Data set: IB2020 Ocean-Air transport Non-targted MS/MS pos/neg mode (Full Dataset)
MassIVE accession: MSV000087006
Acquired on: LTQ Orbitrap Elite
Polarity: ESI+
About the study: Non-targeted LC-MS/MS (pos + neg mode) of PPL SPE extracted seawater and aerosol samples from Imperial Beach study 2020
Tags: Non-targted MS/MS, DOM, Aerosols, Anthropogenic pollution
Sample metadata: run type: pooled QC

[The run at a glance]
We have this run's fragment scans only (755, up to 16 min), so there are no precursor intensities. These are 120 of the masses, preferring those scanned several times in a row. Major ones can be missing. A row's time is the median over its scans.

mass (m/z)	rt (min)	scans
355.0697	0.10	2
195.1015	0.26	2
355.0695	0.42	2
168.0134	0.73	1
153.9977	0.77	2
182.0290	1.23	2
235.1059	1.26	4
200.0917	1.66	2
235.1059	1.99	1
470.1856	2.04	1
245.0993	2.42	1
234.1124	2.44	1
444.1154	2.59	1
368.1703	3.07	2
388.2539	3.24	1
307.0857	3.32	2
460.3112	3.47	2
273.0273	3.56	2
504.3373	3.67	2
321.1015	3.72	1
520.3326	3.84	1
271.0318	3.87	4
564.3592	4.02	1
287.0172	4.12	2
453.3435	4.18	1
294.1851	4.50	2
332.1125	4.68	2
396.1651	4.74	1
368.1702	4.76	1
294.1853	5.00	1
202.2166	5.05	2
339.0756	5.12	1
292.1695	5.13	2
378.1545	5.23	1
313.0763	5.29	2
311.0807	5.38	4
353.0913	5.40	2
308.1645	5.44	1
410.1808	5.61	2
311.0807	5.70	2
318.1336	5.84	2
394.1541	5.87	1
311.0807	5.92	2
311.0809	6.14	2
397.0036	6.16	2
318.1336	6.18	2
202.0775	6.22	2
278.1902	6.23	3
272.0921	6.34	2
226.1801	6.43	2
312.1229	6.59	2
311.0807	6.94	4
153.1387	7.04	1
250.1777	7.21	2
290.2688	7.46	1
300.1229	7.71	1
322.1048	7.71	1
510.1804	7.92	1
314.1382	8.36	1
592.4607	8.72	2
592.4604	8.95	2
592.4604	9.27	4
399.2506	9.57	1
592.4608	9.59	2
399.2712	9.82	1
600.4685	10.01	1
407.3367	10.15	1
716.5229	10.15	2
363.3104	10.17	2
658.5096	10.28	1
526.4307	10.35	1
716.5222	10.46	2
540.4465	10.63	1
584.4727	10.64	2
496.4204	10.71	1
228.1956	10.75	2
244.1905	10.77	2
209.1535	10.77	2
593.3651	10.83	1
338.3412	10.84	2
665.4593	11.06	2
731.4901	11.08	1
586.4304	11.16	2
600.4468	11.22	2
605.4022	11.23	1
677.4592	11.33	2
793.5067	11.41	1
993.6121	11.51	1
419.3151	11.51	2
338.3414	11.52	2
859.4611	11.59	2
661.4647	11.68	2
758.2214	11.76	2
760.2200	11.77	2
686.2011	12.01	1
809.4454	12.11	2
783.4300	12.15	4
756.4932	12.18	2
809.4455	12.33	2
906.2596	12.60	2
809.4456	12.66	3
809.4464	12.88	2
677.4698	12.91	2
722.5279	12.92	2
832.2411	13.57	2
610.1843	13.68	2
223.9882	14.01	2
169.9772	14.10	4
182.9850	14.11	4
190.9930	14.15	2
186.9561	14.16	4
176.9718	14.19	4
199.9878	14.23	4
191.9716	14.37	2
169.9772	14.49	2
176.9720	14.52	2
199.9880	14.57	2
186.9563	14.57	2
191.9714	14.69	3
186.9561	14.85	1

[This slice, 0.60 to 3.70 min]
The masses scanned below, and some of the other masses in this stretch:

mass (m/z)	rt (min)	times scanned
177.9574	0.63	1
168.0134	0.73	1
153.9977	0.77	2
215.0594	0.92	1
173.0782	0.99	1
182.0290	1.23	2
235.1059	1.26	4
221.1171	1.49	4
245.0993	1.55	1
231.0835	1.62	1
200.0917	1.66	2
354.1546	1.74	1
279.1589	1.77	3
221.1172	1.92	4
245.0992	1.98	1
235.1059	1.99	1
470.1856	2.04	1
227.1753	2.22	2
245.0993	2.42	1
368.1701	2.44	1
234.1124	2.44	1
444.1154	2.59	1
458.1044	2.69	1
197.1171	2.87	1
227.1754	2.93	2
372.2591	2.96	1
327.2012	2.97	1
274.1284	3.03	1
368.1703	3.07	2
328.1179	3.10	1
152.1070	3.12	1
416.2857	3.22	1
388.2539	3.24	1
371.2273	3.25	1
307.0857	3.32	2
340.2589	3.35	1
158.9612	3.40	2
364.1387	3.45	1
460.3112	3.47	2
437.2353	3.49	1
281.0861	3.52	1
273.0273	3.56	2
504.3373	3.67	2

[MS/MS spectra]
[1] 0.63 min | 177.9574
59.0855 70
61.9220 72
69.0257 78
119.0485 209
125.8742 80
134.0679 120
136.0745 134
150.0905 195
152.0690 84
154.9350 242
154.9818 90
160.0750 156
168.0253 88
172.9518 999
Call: No confident formula. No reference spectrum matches.

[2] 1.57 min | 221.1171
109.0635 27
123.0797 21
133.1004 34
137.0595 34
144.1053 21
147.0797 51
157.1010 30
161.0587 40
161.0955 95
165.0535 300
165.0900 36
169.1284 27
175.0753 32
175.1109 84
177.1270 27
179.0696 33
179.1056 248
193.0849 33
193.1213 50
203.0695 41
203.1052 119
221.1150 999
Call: The ion is C13H17O3+.
Fragment ions: 221.1150 = precursor; 203.1052 = C13H15O2+ (H2O lost); 193.1213 = C12H17O2+ (CO lost); 193.0849 = C11H13O3+ (C2H4 lost); 179.1056 = C11H15O2+ (C2H2O lost); 179.0696 = C10H11O3+ (C3H6 lost); 177.1270 = C12H17O+ (CO2 lost); 175.1109 = C12H15O+ (CH2O2 lost); 175.0753 = C11H11O2+ (C2H6O lost); 165.0900 = C10H13O2+ (C3H4O lost); 165.0535 = C9H9O3+ (C4H8 lost); 161.0955 = C11H13O+ (C2H4O2 lost); 161.0587 = C10H9O2+ (C3H8O lost); 157.1010 = C12H13+ (CH2O2 + H2O lost); 147.0797 = C10H11O+ (C3H6O2 lost); 137.0595 = C8H9O2+ (C5H8O lost); 133.1004 = C10H13+ (C3H4O3 lost); 123.0797 = C8H11O+ (C5H6O2 lost); 109.0635 = C7H9O+

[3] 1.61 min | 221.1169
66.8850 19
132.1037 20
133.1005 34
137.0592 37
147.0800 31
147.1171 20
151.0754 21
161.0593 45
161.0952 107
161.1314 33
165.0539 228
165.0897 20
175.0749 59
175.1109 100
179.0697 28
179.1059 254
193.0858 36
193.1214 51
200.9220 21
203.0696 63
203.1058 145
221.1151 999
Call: The ion is C13H17O3+.
Fragment ions: 221.1151 = precursor; 203.1058 = C13H15O2+ (H2O lost); 193.1214 = C12H17O2+ (CO lost); 193.0858 = C11H13O3+ (C2H4 lost); 179.1059 = C11H15O2+ (C2H2O lost); 179.0697 = C10H11O3+ (C3H6 lost); 175.1109 = C12H15O+ (CH2O2 lost); 175.0749 = C11H11O2+ (C2H6O lost); 165.0897 = C10H13O2+ (C3H4O lost); 165.0539 = C9H9O3+ (C4H8 lost); 161.0952 = C11H13O+ (C2H4O2 lost); 161.0593 = C10H9O2+ (C3H8O lost); 151.0754 = C9H11O2+ (C4H6O lost); 147.1171 = C11H15+ (C2H2O3 lost); 147.0800 = C10H11O+ (C3H6O2 lost); 137.0592 = C8H9O2+ (C5H8O lost); 133.1005 = C10H13+ (C3H4O3 lost)

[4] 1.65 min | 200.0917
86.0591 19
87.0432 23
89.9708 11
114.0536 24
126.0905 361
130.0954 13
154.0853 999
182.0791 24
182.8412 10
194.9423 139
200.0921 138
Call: The ion is C9H14NO4+. Class: Carboxylic acids and derivatives.
Fragment ions: 200.0921 = precursor; 154.0853 = C8H12NO2+ (CH2O2 lost); 126.0905 = C7H12NO+ (C2H2O3 lost)

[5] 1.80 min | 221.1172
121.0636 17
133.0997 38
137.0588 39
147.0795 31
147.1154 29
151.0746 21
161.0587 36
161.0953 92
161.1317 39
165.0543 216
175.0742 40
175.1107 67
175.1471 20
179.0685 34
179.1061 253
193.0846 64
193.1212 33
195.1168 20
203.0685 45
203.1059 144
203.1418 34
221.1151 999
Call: The ion is C13H17O3+.
Fragment ions: 221.1151 = precursor; 203.1059 = C13H15O2+ (H2O lost); 193.1212 = C12H17O2+ (CO lost); 193.0846 = C11H13O3+ (C2H4 lost); 179.1061 = C11H15O2+ (C2H2O lost); 179.0685 = C10H11O3+ (C3H6 lost); 175.1107 = C12H15O+ (CH2O2 lost); 175.0742 = C11H11O2+ (C2H6O lost); 165.0543 = C9H9O3+ (C4H8 lost); 161.0953 = C11H13O+ (C2H4O2 lost); 161.0587 = C10H9O2+ (C3H8O lost); 151.0746 = C9H11O2+ (C4H6O lost); 147.1154 = C11H15+ (C2H2O3 lost); 147.0795 = C10H11O+ (C3H6O2 lost); 137.0588 = C8H9O2+ (C5H8O lost); 133.0997 = C10H13+ (C3H4O3 lost); 121.0636 = C8H9O+

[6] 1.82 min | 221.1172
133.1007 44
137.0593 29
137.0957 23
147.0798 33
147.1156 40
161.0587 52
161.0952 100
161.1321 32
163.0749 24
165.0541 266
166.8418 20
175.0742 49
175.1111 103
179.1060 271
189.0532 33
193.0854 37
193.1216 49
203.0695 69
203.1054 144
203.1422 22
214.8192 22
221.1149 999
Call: The ion is C13H17O3+.
Fragment ions: 221.1149 = precursor; 203.1054 = C13H15O2+ (H2O lost); 193.1216 = C12H17O2+ (CO lost); 193.0854 = C11H13O3+ (C2H4 lost); 179.1060 = C11H15O2+ (C2H2O lost); 175.1111 = C12H15O+ (CH2O2 lost); 175.0742 = C11H11O2+ (C2H6O lost); 165.0541 = C9H9O3+ (C4H8 lost); 163.0749 = C10H11O2+ (C3H6O lost); 161.0952 = C11H13O+ (C2H4O2 lost); 161.0587 = C10H9O2+ (C3H8O lost); 147.1156 = C11H15+ (C2H2O3 lost); 147.0798 = C10H11O+ (C3H6O2 lost); 137.0957 = C9H13O+ (C4H4O2 lost); 137.0593 = C8H9O2+ (C5H8O lost); 133.1007 = C10H13+ (C3H4O3 lost)

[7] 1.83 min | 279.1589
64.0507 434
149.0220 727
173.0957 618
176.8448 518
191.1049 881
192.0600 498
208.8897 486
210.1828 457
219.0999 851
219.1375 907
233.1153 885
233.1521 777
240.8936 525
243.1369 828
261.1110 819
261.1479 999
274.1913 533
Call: The ion is C16H23O4+.
Fragment ions: 261.1479 = C16H21O3+ (H2O lost); 243.1369 = C16H19O2+ (2 H2O lost); 233.1521 = C15H21O2+ (CH2O2 lost); 233.1153 = C14H17O3+ (C2H6O lost); 219.1375 = C14H19O2+ (C2H4O2 lost); 219.0999 = C13H15O3+ (C3H8O lost); 191.1049 = C12H15O2+ (C4H8O2 lost); 173.0957 = C12H13O+; 149.0220 = C8H5O3+

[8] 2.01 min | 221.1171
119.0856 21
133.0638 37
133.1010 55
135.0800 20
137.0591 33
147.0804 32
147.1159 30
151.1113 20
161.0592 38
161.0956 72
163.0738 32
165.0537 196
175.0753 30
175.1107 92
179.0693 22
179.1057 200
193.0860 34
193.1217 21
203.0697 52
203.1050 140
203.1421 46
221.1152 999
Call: The ion is C13H17O3+.
Fragment ions: 221.1152 = precursor; 203.1050 = C13H15O2+ (H2O lost); 193.1217 = C12H17O2+ (CO lost); 193.0860 = C11H13O3+ (C2H4 lost); 179.1057 = C11H15O2+ (C2H2O lost); 179.0693 = C10H11O3+ (C3H6 lost); 175.1107 = C12H15O+ (CH2O2 lost); 175.0753 = C11H11O2+ (C2H6O lost); 165.0537 = C9H9O3+ (C4H8 lost); 163.0738 = C10H11O2+ (C3H6O lost); 161.0956 = C11H13O+ (C2H4O2 lost); 161.0592 = C10H9O2+ (C3H8O lost); 151.1113 = C10H15O+ (C3H2O2 lost); 147.1159 = C11H15+ (C2H2O3 lost); 147.0804 = C10H11O+ (C3H6O2 lost); 137.0591 = C8H9O2+ (C5H8O lost); 135.0800 = C9H11O+ (C4H6O2 lost); 133.1010 = C10H13+ (C3H4O3 lost); 133.0638 = C9H9O+ (C4H8O2 lost); 119.0856 = C9H11+

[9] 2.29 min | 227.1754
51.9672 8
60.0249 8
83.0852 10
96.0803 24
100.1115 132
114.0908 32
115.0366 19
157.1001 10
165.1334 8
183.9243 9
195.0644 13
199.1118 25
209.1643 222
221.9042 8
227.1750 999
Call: Ion C12H23N2O2+, likely [M+H]+ of C12H22N2O2; structure open.
Possible structures for C12H22N2O2 [M+H]+ (probability): 1,8-diazacyclotetradeca-7,14-diene-7,14-diol, OC1=NCCCCCC(O)=NCCCCC1 24%; 1,8-diazacyclotetradecane-2,7-dione, O=C1CCCCC(=O)NCCCCCCN1 11%; 6-(3,4,5,6-tetrahydro-2H-azepin-7-ylamino)hexanoic acid, O=C(O)CCCCCNC1=NCCCCC1 6%; none of these 59%
Fragment ions: 227.1750 = precursor; 209.1643 = C12H21N2O+ (H2O lost); 114.0908 = C6H12NO+; 100.1115 = C6H14N+; 96.0803 = C6H10N+; 83.0852 = C6H11+

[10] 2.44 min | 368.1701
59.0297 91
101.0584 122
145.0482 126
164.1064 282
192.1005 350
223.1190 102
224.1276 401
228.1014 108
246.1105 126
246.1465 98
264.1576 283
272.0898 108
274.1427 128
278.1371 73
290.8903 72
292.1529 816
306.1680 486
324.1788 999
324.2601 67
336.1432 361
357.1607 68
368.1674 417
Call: Tentative composition C18H26NO7+.
Fragment ions: 368.1674 = precursor; 336.1432 = C17H22NO6+ (CH4O lost); 324.1788 = C17H26NO5+ (CO2 lost); 306.1680 = C17H24NO4+ (CH2O3 lost); 292.1529 = C16H22NO4+ (C2H4O3 lost); 278.1371 = C15H20NO4+ (C3H6O3 lost); 274.1427 = C16H20NO3+ (C2H6O4 lost); 272.0898 = C15H14NO4+; 264.1576 = C15H22NO3+; 246.1105 = C14H16NO3+; 224.1276 = C12H18NO3+; 223.1190 = C12H17NO3+•; 192.1005 = C11H14NO2+; 164.1064 = C10H14NO+; 145.0482 = C6H9O4+; 101.0584 = C5H9O2+

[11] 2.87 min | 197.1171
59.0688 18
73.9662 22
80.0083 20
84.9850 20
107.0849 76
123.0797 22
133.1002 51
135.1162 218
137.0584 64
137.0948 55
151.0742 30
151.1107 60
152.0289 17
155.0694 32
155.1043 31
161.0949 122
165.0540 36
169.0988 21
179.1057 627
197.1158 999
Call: Tentative: Loliolide (C11H16O3, [M+H]+), CC1(C)CC(O)CC2(C)OC(=O)C=C12, or a close isomer.
Fragment ions: 197.1158 = precursor; 179.1057 = C11H15O2+ (H2O lost); 161.0949 = C11H13O+ (2 H2O lost); 151.1107 = C10H15O+ (CH2O2 lost); 151.0742 = C9H11O2+ (C2H6O lost); 137.0948 = C9H13O+ (C2H4O2 lost); 137.0584 = C8H9O2+ (C3H8O lost); 135.1162 = C10H15+ (CH2O3 lost); 133.1002 = C10H13+ (CH2O2 + H2O lost); 123.0797 = C8H11O+ (C3H6O2 lost); 107.0849 = C8H11+ (C3H6O3 lost)

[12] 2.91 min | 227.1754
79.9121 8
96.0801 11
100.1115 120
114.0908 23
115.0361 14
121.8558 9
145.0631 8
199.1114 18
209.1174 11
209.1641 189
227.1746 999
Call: The ion is C12H23N2O2+.
Fragment ions: 227.1746 = precursor; 209.1641 = C12H21N2O+ (H2O lost); 114.0908 = C6H12NO+; 100.1115 = C6H14N+; 96.0801 = C6H10N+

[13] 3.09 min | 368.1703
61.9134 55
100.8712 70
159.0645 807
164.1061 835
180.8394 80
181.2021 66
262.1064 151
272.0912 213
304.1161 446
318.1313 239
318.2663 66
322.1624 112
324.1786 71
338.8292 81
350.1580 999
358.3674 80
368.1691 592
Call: Ion C18H26NO7+, likely [M+H]+ of C18H25NO7; structure open.
Fragment ions: 368.1691 = precursor; 350.1580 = C18H24NO6+ (H2O lost); 324.1786 = C17H26NO5+ (CO2 lost); 322.1624 = C17H24NO5+ (CH2O2 lost); 318.1313 = C17H20NO5+; 304.1161 = C16H18NO5+; 272.0912 = C15H14NO4+; 262.1064 = C14H16NO4+; 164.1061 = C10H14NO+; 159.0645 = C7H11O4+

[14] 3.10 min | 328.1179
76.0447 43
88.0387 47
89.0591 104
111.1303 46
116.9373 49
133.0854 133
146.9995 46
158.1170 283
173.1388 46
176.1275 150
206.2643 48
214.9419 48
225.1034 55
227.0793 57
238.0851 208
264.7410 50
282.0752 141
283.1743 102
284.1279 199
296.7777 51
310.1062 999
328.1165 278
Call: Tentative composition C18H18NO5+.
Fragment ions: 328.1165 = precursor; 310.1062 = C18H16NO4+ (H2O lost); 282.0752 = C16H12NO4+ (C2H6O lost); 238.0851 = C15H12NO2+ (C3H6O3 lost); 88.0387 = C3H6NO2+

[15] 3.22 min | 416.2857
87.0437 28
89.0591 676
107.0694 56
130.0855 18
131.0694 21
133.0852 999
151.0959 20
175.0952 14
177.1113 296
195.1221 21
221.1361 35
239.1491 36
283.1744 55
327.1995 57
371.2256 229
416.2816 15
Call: Ion C18H42NO9+, likely [M+NH4]+ of C18H38O9; structure open. Class: Organooxygen compounds.
Possible structures for C18H38O9 [M+NH4]+ (probability): 3,6,9,12,15,18,21,24-octaoxahexacosan-1-ol, CCOCCOCCOCCOCCOCCOCCOCCOCCO 41%; none of these 59%
Fragment ions: 416.2816 = precursor; 371.2256 = C16H35O9+ (C2H7N lost); 327.1995 = C14H31O8+ (C4H11NO lost); 283.1744 = C12H27O7+; 177.1113 = C8H17O4+; 133.0852 = C6H13O3+; 107.0694 = C4H11O3+; 89.0591 = C4H9O2+

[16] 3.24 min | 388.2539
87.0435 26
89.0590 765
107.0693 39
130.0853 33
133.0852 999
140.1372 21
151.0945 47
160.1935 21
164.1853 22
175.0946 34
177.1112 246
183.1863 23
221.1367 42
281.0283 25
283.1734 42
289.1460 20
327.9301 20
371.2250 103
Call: [M+NH4]+ of C16H34O9, probably Octaethylene glycol, OCCOCCOCCOCCOCCOCCOCCOCCO. Class: Organooxygen compounds.
Possible structures for C16H34O9 [M+NH4]+ (probability): Octaethylene glycol, OCCOCCOCCOCCOCCOCCOCCOCCO 89%; none of these 11%
Fragment ions: 371.2250 = C16H35O9+ (NH3 lost); 283.1734 = C12H27O7+ (*OCCOCCOCCOCCOCCOCCO); 177.1112 = C8H17O4+ (*CCOCCOCCOCCO); 133.0852 = C6H13O3+ (*CCOCCOCCO); 89.0590 = C4H9O2+ (*CCOCCO)

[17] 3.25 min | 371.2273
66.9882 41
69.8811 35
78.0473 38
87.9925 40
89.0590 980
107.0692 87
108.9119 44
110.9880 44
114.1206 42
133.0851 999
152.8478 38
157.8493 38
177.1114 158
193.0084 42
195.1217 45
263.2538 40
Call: Comes out with scan 16, and together they fit one molecule, C16H34O9, as [M+NH4]+ there and [M+H]+ here. [M+H]+ of C16H34O9; best candidate, uncertain: Octaethylene glycol, OCCOCCOCCOCCOCCOCCOCCOCCO. Class: Organooxygen compounds.
Possible structures for C16H34O9 [M+H]+ (probability): Octaethylene glycol, OCCOCCOCCOCCOCCOCCOCCOCCO 56%; none of these 44%
Fragment ions: 195.1217 = C8H19O5+; 177.1114 = C8H17O4+; 133.0851 = C6H13O3+; 107.0692 = C4H11O3+; 89.0590 = C4H9O2+

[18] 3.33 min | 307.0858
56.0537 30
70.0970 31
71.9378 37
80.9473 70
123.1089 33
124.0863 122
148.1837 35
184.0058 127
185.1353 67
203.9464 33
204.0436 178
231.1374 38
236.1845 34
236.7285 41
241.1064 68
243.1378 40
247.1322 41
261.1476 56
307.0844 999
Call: The ion is C13H15N4O3S+. A better scan would help confirm this.

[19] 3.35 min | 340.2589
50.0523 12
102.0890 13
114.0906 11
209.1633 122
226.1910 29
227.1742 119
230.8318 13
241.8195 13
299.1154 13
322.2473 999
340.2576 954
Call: [M+H]+ of C18H33N3O3, probably O=C1CCCCCNC(=O)CCCCCNC(=O)CCCCCN1. Class: Lactams.
Possible structures for C18H33N3O3 [M+H]+ (probability): O=C1CCCCCNC(=O)CCCCCNC(=O)CCCCCN1 74%; none of these 26%
Fragment ions: 340.2576 = precursor; 322.2473 = C18H32N3O2+ (H2O lost); 227.1742 = C12H23N2O2+; 209.1633 = C12H21N2O+

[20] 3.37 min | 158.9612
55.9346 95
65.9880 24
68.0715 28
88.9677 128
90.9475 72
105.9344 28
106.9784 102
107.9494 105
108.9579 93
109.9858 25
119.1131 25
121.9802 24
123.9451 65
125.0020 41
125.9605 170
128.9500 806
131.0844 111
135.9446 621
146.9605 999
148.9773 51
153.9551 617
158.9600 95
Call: Reads as inorganic or metal-containing ion.

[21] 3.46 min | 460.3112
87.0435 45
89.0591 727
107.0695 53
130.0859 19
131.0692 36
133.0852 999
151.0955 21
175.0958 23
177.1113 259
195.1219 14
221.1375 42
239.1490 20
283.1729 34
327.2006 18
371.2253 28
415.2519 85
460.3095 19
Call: [M+NH4]+ of C20H42O10; best candidate, uncertain: PEG-10EO, CCOCCOCCOCCOCCOCCOCCOCCOCCOCCO. Class: Organooxygen compounds.
Possible structures for C20H42O10 [M+NH4]+ (probability): PEG-10EO, CCOCCOCCOCCOCCOCCOCCOCCOCCOCCO 54%; none of these 46%
Fragment ions: 460.3095 = precursor; 415.2519 = C18H39O10+ (C2H7N lost); 221.1375 = C10H21O5+; 177.1113 = C8H17O4+; 133.0852 = C6H13O3+; 107.0695 = C4H11O3+; 89.0591 = C4H9O2+; 87.0435 = C4H7O2+

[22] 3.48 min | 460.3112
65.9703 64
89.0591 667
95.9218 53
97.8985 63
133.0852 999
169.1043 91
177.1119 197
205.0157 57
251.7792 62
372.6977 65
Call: Ion C20H46NO10+, likely [M+NH4]+ of C20H42O10; structure open. Class: Organooxygen compounds.
Possible structures for C20H42O10 [M+NH4]+ (probability): OCCOCCOCCOCCOCCCCOCCOCCOCCOCCO 48%; PEG-10EO, CCOCCOCCOCCOCCOCCOCCOCCOCCOCCO 8%; none of these 44%
Fragment ions: 177.1119 = C8H17O4+; 133.0852 = C6H13O3+; 89.0591 = C4H9O2+

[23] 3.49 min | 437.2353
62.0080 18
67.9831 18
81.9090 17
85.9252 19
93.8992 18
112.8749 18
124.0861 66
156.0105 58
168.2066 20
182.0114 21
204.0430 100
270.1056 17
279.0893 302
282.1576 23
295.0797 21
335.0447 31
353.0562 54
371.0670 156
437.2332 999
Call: Tentative composition C18H38NaO10+. Another ion of the same compound would help confirm this.

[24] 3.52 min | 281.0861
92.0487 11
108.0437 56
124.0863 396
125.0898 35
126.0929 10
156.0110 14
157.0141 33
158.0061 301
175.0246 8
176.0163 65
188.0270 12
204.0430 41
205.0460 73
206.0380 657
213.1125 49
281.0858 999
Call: Low-mass fragments fit 124.0863 C6H10N3+, 108.0437 C6H6NO+. No confident formula. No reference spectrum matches.

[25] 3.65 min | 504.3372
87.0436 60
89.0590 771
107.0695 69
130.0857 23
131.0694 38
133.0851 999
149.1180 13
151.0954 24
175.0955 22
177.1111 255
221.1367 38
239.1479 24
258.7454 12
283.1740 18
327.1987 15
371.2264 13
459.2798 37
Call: [M+NH4]+ of C22H46O11; best candidate, uncertain: CCOCCOCCOCCOCCOCCOCCOCCOCCOCCOCCO. Class: Organooxygen compounds.
Possible structures for C22H46O11 [M+NH4]+ (probability): CCOCCOCCOCCOCCOCCOCCOCCOCCOCCOCCO 64%; OCCOCCOCCOCCOCCCCOCCOCCOCCOCCOCCO 3%; none of these 33%
Fragment ions: 177.1111 = C8H17O4+; 133.0851 = C6H13O3+; 107.0695 = C4H11O3+; 89.0590 = C4H9O2+; 87.0436 = C4H7O2+

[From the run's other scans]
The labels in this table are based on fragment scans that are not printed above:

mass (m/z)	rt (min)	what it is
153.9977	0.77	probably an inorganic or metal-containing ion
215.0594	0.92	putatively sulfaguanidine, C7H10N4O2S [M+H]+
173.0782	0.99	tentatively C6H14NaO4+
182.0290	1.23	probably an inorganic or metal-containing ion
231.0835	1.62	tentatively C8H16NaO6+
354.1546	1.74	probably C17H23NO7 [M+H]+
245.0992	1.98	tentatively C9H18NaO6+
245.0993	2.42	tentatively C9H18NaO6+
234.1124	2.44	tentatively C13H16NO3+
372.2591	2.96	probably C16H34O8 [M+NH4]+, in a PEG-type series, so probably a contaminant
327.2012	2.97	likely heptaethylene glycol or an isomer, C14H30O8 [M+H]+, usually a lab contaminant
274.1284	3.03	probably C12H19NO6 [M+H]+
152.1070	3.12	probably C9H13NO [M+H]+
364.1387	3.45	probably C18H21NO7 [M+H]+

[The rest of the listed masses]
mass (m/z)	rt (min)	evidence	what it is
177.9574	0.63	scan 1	unlabelled
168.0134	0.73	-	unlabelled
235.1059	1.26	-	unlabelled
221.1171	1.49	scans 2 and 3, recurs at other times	C13H17O3+ (perhaps background, or a peak's tail)
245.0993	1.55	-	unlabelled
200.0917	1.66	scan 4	C9H14NO4+
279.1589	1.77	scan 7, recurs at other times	C16H23O4+ (perhaps background, or a peak's tail)
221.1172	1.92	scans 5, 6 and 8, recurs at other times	C13H17O3+ (perhaps background, or a peak's tail)
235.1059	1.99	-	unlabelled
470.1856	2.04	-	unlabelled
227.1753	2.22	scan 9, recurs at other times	probably C12H22N2O2 [M+H]+ (perhaps background, or a peak's tail)
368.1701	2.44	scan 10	tentatively C18H26NO7+
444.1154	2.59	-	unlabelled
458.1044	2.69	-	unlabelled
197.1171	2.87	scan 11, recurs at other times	tentatively Loliolide or an isomer, C11H16O3 [M+H]+ (perhaps background, or a peak's tail)
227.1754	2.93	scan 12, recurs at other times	C12H23N2O2+ (perhaps background, or a peak's tail)
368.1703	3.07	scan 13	probably C18H25NO7 [M+H]+
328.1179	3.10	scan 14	tentatively C18H18NO5+
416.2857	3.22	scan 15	probably C18H38O9 [M+NH4]+, in a PEG-type series, so probably a contaminant
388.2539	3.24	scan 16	likely Octaethylene glycol, C16H34O9 [M+NH4]+, usually a lab contaminant
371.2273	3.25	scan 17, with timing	probably [M+H]+ of the molecule that gives 388.2539 (likely Octaethylene glycol), usually a lab contaminant
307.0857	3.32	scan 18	probably C13H15N4O3S+
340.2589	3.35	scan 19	likely O=C1CCCCCNC(=O)CCCCCNC(=O)CCCCCN1, C18H33N3O3 [M+H]+, usually a lab contaminant
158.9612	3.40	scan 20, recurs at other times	probably an inorganic or metal-containing ion (perhaps background, or a peak's tail)
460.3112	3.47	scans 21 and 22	tentatively PEG-10EO, C20H42O10 [M+NH4]+, usually a lab contaminant
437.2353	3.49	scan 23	tentatively C18H38NaO10+
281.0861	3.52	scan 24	unlabelled
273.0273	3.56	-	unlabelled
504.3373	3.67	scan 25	tentatively CCOCCOCCOCCOCCOCCOCCOCCOCCOCCOCCO, C22H46O11 [M+NH4]+, usually a lab contaminant

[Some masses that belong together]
- At 3.24 min, 2 masses probably come from one molecule, likely Octaethylene glycol (C16H34O9), usually a lab contaminant: 388.2539 [M+NH4]+ and 371.2273 [M+H]+.